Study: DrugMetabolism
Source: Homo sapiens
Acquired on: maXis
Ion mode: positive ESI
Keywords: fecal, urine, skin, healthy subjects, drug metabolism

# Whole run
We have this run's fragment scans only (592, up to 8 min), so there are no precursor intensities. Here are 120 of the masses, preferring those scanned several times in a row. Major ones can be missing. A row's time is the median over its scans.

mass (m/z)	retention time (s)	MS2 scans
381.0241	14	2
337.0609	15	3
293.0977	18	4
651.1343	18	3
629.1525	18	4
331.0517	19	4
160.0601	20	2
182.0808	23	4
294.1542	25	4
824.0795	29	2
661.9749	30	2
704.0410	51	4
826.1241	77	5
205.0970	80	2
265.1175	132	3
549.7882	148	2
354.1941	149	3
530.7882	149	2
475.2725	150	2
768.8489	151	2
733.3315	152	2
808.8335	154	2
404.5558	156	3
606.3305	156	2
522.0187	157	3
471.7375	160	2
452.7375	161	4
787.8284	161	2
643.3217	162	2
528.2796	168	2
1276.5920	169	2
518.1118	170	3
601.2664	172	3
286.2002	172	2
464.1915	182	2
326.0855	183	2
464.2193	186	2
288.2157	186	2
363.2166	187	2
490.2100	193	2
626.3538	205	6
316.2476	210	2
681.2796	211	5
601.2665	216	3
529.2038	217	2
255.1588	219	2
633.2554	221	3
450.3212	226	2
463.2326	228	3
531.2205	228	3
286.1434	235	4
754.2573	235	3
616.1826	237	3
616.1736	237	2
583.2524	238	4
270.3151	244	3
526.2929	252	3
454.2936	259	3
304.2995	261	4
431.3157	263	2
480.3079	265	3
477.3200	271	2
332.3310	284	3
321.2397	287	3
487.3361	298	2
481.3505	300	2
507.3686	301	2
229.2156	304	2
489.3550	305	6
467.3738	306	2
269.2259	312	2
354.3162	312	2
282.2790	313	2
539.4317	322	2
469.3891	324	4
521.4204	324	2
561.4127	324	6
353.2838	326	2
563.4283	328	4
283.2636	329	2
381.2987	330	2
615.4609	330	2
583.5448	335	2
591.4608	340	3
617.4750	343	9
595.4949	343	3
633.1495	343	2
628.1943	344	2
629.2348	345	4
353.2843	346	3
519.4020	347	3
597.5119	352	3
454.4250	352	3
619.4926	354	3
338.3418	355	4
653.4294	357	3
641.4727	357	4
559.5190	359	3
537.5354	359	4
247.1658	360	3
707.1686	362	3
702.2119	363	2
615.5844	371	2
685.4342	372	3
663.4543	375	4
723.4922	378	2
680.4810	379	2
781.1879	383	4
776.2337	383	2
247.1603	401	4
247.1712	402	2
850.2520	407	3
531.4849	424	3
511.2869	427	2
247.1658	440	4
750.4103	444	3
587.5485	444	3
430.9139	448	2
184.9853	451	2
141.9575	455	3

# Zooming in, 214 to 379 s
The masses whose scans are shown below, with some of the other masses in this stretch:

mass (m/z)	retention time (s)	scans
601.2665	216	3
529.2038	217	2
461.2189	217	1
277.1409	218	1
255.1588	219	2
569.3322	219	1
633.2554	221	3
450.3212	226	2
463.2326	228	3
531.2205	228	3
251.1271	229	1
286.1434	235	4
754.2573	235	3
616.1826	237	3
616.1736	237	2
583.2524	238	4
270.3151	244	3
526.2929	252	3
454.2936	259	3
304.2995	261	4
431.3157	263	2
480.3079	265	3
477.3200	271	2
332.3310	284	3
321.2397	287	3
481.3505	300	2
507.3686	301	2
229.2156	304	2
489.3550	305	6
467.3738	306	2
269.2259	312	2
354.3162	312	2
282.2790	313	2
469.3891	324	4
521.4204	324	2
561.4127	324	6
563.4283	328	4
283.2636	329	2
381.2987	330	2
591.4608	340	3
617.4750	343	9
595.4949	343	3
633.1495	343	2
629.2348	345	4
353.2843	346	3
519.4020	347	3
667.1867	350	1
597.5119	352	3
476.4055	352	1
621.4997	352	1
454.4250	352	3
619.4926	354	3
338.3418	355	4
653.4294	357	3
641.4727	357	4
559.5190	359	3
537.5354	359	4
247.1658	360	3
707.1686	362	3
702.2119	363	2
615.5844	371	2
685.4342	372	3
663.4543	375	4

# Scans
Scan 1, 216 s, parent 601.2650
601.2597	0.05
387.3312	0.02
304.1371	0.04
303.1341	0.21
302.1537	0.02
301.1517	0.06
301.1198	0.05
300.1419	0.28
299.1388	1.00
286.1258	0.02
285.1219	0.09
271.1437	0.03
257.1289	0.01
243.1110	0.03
Composition C33H37N4O7+; not identified further. Class: Tetrapyrroles and derivatives.
Fragment ions: 285.1219 C16H17N2O3+

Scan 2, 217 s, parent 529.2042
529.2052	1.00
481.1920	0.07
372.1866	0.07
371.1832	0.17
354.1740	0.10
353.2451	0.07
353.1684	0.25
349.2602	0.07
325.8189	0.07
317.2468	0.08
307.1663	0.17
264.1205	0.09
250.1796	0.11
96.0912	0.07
Ion formula probably C26H34NaO10+.
Fragment ions: 353.1684 C20H26NaO4+; 529.2052 C26H34NaO10+ precursor

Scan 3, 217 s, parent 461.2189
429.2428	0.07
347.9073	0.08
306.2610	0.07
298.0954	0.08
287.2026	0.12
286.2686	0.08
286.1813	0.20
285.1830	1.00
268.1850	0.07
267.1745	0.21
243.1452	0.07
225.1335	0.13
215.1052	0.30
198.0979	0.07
Ion formula probably C25H33O8+.
Fragment ions: 215.1052 C14H15O2+; 225.1335 C9H21O6+; 267.1745 C19H23O+; 285.1830 C19H25O2+

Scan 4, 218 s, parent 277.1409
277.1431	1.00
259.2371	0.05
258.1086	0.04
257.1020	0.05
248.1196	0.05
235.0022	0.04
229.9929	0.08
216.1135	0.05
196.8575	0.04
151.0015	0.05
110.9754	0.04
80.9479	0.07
Ion formula probably C16H21O4+. This scan alone may not settle the call.

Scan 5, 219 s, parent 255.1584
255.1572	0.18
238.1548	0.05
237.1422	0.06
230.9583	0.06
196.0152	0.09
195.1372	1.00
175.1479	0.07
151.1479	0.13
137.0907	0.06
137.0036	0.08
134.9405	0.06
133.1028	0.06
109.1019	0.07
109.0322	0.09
Composition C12H24NaO4+; not identified further. This scan alone may not settle the call.
Fragment ions: 109.1019 C8H13+; 151.1479 C11H19+; 195.1372 C12H19O2+; 255.1572 C12H24NaO4+ precursor

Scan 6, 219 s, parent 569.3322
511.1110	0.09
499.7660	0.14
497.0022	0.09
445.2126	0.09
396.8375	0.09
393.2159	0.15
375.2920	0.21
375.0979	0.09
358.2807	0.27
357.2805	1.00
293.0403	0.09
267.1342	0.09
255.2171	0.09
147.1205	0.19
Ion formula probably C30H49O10+.
Fragment ions: 267.1342 C18H19O2+; 357.2805 C24H37O2+

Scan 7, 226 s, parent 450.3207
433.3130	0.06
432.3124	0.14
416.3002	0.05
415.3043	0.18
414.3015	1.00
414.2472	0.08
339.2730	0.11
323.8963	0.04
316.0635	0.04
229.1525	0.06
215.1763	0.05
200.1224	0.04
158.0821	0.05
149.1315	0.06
[M+H]+ of C26H43NO5: Glycoursodeoxycholic acid, CC(CCC(=O)NCC(=O)O)C1CCC2C3C(O)CC4CC(O)CCC4(C)C3CCC12C, or an isomer much like it. Class: Steroids and steroid derivatives.
Fragment ions: 149.1315 C11H17+; 158.0821 C7H12NO3+; 215.1763 C16H23+; 414.3015 C26H40NO3+ loss of 2 H2O; 432.3124 C26H42NO4+ loss of H2O

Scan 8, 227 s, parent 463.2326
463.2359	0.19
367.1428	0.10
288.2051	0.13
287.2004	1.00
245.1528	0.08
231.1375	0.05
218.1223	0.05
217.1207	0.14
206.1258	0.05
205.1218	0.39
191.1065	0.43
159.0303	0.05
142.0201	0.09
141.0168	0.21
Composition C25H35O8+; not identified further.
Fragment ions: 141.0168 C6H5O4+; 191.1065 C12H15O2+; 205.1218 C13H17O2+; 217.1207 C14H17O2+; 231.1375 C15H19O2+; 245.1528 C16H21O2+; 287.2004 C19H27O2+; 463.2359 C25H35O8+ precursor

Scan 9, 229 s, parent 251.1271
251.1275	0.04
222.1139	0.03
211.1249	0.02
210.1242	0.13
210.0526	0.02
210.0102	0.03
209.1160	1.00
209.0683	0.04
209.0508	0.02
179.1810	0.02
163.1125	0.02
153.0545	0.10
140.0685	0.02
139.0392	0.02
Composition C14H19O4+; not identified further.
Possible structures (probability): CCCCCc1oc(CCC(=O)O)c(C(=O)O)c1C as [M+H-H2O]+, p=0.12; (7-methoxy-2,2-dimethyl-3,4-dihydrochromen-6-yl) acetate, COc1cc2c(cc1OC(C)=O)CCC(C)(C)O2 as [M+H]+, p=0.10; something else, p=0.78
Fragment ions: 153.0545 C8H9O3+ loss of C6H10O; 209.1160 C12H17O3+ loss of C2H2O; 251.1275 C14H19O4+ precursor

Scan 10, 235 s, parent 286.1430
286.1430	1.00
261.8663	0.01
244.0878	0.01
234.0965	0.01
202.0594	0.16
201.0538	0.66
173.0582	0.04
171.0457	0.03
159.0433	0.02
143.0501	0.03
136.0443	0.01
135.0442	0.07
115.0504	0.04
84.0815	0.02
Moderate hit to Piperine, O=C(C=CC=Cc1ccc2c(c1)OCO2)N1CCCCC1; C17H19NO3 as [M+H]+. The formula is firmer than the structure. Compound class: Alkaloids and derivatives.
Fragment ions: 135.0442 C8H7O2+; 143.0501 C10H7O+; 159.0433 C10H7O2+; 173.0582 C11H9O2+; 201.0538 C12H9O3+ loss of C5H11N; 286.1430 C17H20NO3+ precursor

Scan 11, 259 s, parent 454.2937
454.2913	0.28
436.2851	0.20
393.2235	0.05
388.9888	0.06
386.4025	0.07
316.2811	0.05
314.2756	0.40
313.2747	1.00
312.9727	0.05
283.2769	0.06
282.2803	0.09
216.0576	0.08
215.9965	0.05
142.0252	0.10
Level 3: LPE 16:0 | C21H44NO7P | [M+H]+. Branching and the place of the chain on the backbone are not determined.
Fragment ions: 142.0252 C2H9NO4P+; 282.2803 C18H36NO+; 313.2747 C19H37O3+; 454.2913 C21H45NO7P+ precursor

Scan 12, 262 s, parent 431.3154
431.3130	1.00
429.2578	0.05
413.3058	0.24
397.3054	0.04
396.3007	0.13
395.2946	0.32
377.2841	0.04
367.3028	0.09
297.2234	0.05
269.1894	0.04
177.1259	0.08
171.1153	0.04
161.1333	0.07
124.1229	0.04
Composition C27H43O4+; not identified further.
Fragment ions: 161.1333 C12H17+; 171.1153 C13H15+; 177.1259 C12H17O+; 269.1894 C19H25O+; 377.2841 C27H37O+ loss of 3 H2O; 395.2946 C27H39O2+ loss of 2 H2O; 413.3058 C27H41O3+ loss of H2O; 431.3130 C27H43O4+ precursor

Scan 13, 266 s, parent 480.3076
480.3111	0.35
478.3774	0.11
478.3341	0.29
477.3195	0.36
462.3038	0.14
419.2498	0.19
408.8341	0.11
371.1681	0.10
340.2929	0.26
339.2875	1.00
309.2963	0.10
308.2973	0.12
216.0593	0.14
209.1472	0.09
Level 3: LPE 18:1 | C23H46NO7P | [M+H]+. Double-bond position and branching are not determined.
Fragment ions: 339.2875 C21H39O3+; 419.2498 C21H40O6P+ loss of C2H7NO; 480.3111 C23H47NO7P+ precursor

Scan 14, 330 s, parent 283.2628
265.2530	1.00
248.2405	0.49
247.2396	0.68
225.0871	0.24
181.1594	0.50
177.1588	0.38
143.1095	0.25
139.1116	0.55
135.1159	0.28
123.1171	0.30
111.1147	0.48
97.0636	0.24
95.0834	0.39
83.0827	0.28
Composition C18H35O2+; not identified further.
Fragment ions: 95.0834 C7H11+; 97.0636 C6H9O+; 111.1147 C8H15+; 123.1171 C9H15+; 135.1159 C10H15+; 139.1116 C9H15O+; 181.1594 C12H21O+; 247.2396 C18H31+ loss of 2 H2O; 265.2530 C18H33O+ loss of H2O

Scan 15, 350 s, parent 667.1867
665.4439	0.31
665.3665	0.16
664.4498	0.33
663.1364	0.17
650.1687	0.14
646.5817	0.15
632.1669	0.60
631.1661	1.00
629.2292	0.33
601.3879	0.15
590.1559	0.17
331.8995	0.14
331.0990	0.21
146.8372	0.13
Ion formula probably C30H35O17+. This scan alone may not settle the call.

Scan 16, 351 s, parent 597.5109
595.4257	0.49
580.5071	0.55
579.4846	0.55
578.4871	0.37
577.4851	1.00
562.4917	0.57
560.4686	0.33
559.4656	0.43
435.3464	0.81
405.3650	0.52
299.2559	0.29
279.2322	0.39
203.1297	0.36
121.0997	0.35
Ion formula probably C36H69O6+. This scan alone may not settle the call.

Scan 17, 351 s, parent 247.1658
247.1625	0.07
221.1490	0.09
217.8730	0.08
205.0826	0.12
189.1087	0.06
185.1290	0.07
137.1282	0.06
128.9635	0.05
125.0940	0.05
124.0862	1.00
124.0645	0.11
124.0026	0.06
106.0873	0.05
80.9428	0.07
Ion formula probably C12H19N6+. This scan alone may not settle the call.
Fragment ions: 124.0862 C6H10N3+; 221.1490 C10H17N6+ loss of C2H2

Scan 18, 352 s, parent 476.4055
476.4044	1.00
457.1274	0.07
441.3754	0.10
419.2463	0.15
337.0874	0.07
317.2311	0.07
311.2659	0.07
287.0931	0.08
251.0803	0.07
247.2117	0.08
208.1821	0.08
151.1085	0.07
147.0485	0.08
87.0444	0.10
Ion formula probably C28H55NNaO3+. This ion alone may not settle the call.

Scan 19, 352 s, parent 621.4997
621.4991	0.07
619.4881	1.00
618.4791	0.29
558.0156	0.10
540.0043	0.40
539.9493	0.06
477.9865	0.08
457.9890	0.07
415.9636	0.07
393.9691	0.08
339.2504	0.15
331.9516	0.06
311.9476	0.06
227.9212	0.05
Ion formula probably C38H67O6+. The selected precursor is its M+2 isotope peak.

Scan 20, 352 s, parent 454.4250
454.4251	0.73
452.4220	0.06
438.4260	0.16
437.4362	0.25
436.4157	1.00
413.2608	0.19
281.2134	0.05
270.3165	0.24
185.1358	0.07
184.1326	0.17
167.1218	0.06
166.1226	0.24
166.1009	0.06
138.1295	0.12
Ion formula probably C28H56NO3+.
Fragment ions: 166.1226 C10H16NO+; 184.1326 C10H18NO2+; 270.3165 C18H40N+; 436.4157 C28H54NO2+ loss of H2O

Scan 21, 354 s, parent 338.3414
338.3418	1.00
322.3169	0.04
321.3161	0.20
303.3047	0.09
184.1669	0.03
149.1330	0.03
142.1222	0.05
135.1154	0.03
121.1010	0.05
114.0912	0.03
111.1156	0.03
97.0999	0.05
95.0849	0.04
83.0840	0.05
Likely formula C22H43NO ([M+H]+, ion C22H44NO+). Class: Fatty Acyls.
Fragment ions: 83.0840 C6H11+; 95.0849 C7H11+; 97.0999 C7H13+; 111.1156 C8H15+; 114.0912 C6H12NO+; 121.1010 C9H13+; 135.1154 C10H15+; 142.1222 C8H16NO+; 149.1330 C11H17+; 184.1669 C11H22NO+; 303.3047 C22H39+ loss of H2O + NH3; 321.3161 C22H41O+ loss of NH3; 338.3418 C22H44NO+ precursor

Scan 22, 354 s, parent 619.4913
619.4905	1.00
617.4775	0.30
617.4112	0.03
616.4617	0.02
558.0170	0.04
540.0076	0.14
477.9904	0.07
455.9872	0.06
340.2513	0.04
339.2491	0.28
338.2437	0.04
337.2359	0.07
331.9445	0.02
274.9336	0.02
Ion formula probably C38H67O6+. This scan alone may not settle the call.

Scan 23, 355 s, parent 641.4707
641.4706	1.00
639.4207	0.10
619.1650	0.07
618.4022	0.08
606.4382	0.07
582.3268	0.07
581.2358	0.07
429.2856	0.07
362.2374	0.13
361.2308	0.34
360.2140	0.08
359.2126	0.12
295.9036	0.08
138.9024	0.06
Ion formula probably C40H65O6+. This scan alone may not settle the call.

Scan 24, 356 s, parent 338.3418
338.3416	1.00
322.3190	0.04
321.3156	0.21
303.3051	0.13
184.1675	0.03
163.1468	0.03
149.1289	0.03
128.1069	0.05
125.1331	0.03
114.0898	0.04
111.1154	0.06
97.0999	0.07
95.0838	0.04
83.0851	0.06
Likely formula C22H43NO ([M+H]+, ion C22H44NO+). Class: Fatty Acyls.
Fragment ions: 83.0851 C6H11+; 95.0838 C7H11+; 97.0999 C7H13+; 111.1154 C8H15+; 114.0898 C6H12NO+; 125.1331 C9H17+; 128.1069 C7H14NO+; 163.1468 C12H19+; 184.1675 C11H22NO+; 303.3051 C22H39+ loss of H2O + NH3; 321.3156 C22H41O+ loss of NH3; 338.3416 C22H44NO+ precursor

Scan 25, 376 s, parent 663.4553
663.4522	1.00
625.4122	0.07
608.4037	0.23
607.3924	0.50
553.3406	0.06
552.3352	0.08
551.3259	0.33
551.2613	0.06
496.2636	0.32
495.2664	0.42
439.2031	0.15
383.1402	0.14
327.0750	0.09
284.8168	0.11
Formula C42H63O4P, ion [M+H]+. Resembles Tris(2,4-di-tert-butylphenyl)phosphate (CC(C)(C)c1ccc(OP(=O)(Oc2ccc(C(C)(C)C)cc2C(C)(C)C)Oc2ccc(C(C)(C)C)cc2C(C)(C)C)c(C(C)(C)C)c1) but not peak for peak; possibly an isomer. (Organic phosphoric acids and derivatives).
Fragment ions: 327.0750 C18H16O4P+; 383.1402 C22H24O4P+; 439.2031 C26H32O4P+; 495.2664 C30H40O4P+; 551.3259 C34H48O4P+; 553.3406 C34H50O4P+; 607.3924 C38H56O4P+ loss of C4H8; 663.4522 C42H64O4P+ precursor

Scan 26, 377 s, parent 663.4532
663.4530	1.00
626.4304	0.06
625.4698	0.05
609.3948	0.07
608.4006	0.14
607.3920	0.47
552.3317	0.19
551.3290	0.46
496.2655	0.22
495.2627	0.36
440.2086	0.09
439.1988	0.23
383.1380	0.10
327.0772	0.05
Level 3: C42H63O4P | [M+H]+ | Tris(2,4-di-tert-butylphenyl)phosphate or isomer | CC(C)(C)c1ccc(OP(=O)(Oc2ccc(C(C)(C)C)cc2C(C)(C)C)Oc2ccc(C(C)(C)C)cc2C(C)(C)C)c(C(C)(C)C)c1. Class: Organic acids and derivatives / Organic phosphoric acids and derivatives.
Fragment ions: 383.1380 C22H24O4P+; 495.2627 C30H40O4P+; 551.3290 C34H48O4P+; 607.3920 C38H56O4P+ loss of C4H8; 663.4530 C42H64O4P+ precursor

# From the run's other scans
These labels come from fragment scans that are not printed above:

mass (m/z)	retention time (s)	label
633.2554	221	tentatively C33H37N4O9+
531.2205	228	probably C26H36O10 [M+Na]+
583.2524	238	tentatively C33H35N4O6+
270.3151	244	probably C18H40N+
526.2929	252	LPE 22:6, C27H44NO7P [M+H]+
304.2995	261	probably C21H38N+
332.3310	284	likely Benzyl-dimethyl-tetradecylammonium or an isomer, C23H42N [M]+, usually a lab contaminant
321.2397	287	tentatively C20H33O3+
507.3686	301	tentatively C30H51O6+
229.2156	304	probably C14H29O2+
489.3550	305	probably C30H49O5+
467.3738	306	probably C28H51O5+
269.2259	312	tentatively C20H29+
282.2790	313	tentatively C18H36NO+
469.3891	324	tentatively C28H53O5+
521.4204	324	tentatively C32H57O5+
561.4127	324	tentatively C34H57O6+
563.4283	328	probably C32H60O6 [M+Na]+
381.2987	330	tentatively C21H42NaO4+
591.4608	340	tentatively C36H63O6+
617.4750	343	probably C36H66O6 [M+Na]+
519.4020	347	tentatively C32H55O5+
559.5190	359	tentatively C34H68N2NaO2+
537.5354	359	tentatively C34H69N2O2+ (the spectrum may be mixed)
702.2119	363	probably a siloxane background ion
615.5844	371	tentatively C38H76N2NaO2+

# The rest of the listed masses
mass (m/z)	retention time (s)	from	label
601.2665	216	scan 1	C33H37N4O7+
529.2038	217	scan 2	tentatively C26H34NaO10+
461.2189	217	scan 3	tentatively C25H33O8+
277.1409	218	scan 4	tentatively C16H21O4+
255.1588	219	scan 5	probably C12H24NaO4+
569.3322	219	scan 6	tentatively C30H49O10+
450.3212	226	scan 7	Glycoursodeoxycholic acid or an isomer, C26H43NO5 [M+H]+
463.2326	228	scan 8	C25H35O8+
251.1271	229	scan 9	C14H19O4+
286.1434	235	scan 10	tentatively Piperine or an isomer, C17H19NO3 [M+H]+
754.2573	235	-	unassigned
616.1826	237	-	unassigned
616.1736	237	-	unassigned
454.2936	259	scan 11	LPE 16:0, C21H44NO7P [M+H]+
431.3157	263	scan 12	C27H43O4+
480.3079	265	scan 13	LPE 18:1, C23H46NO7P [M+H]+
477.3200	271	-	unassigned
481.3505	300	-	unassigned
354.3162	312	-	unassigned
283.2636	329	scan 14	C18H35O2+
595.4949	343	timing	probably [M+H]+ of the molecule that gives 617.4750 (C36H66O6)
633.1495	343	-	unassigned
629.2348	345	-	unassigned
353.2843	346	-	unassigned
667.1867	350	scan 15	tentatively C30H35O17+
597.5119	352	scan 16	tentatively C36H69O6+
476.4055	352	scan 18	tentatively C28H55NNaO3+
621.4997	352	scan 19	perhaps an isotope peak of C38H67O6+
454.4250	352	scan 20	tentatively C28H56NO3+
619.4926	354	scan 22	tentatively C38H67O6+
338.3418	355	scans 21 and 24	probably C22H43NO [M+H]+
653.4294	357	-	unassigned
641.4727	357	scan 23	tentatively C40H65O6+
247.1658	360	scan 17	tentatively C12H19N6+
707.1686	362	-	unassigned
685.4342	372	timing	probably [M+Na]+ of the molecule that gives 663.4543 (tentatively Tris(2,4-di-tert-butylphenyl)phosphate or an isomer), usually a lab contaminant
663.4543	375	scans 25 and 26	tentatively Tris(2,4-di-tert-butylphenyl)phosphate or an isomer, C42H63O4P [M+H]+, usually a lab contaminant

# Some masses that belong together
- At 343 s, 2 masses probably come from one molecule, C36H66O6: 617.4750 [M+Na]+ and 595.4949 [M+H]+.
- At 375 s, 2 masses probably come from one molecule, tentatively Tris(2,4-di-tert-butylphenyl)phosphate or an isomer (C42H63O4P), usually a lab contaminant: 663.4543 [M+H]+ and 685.4342 [M+Na]+.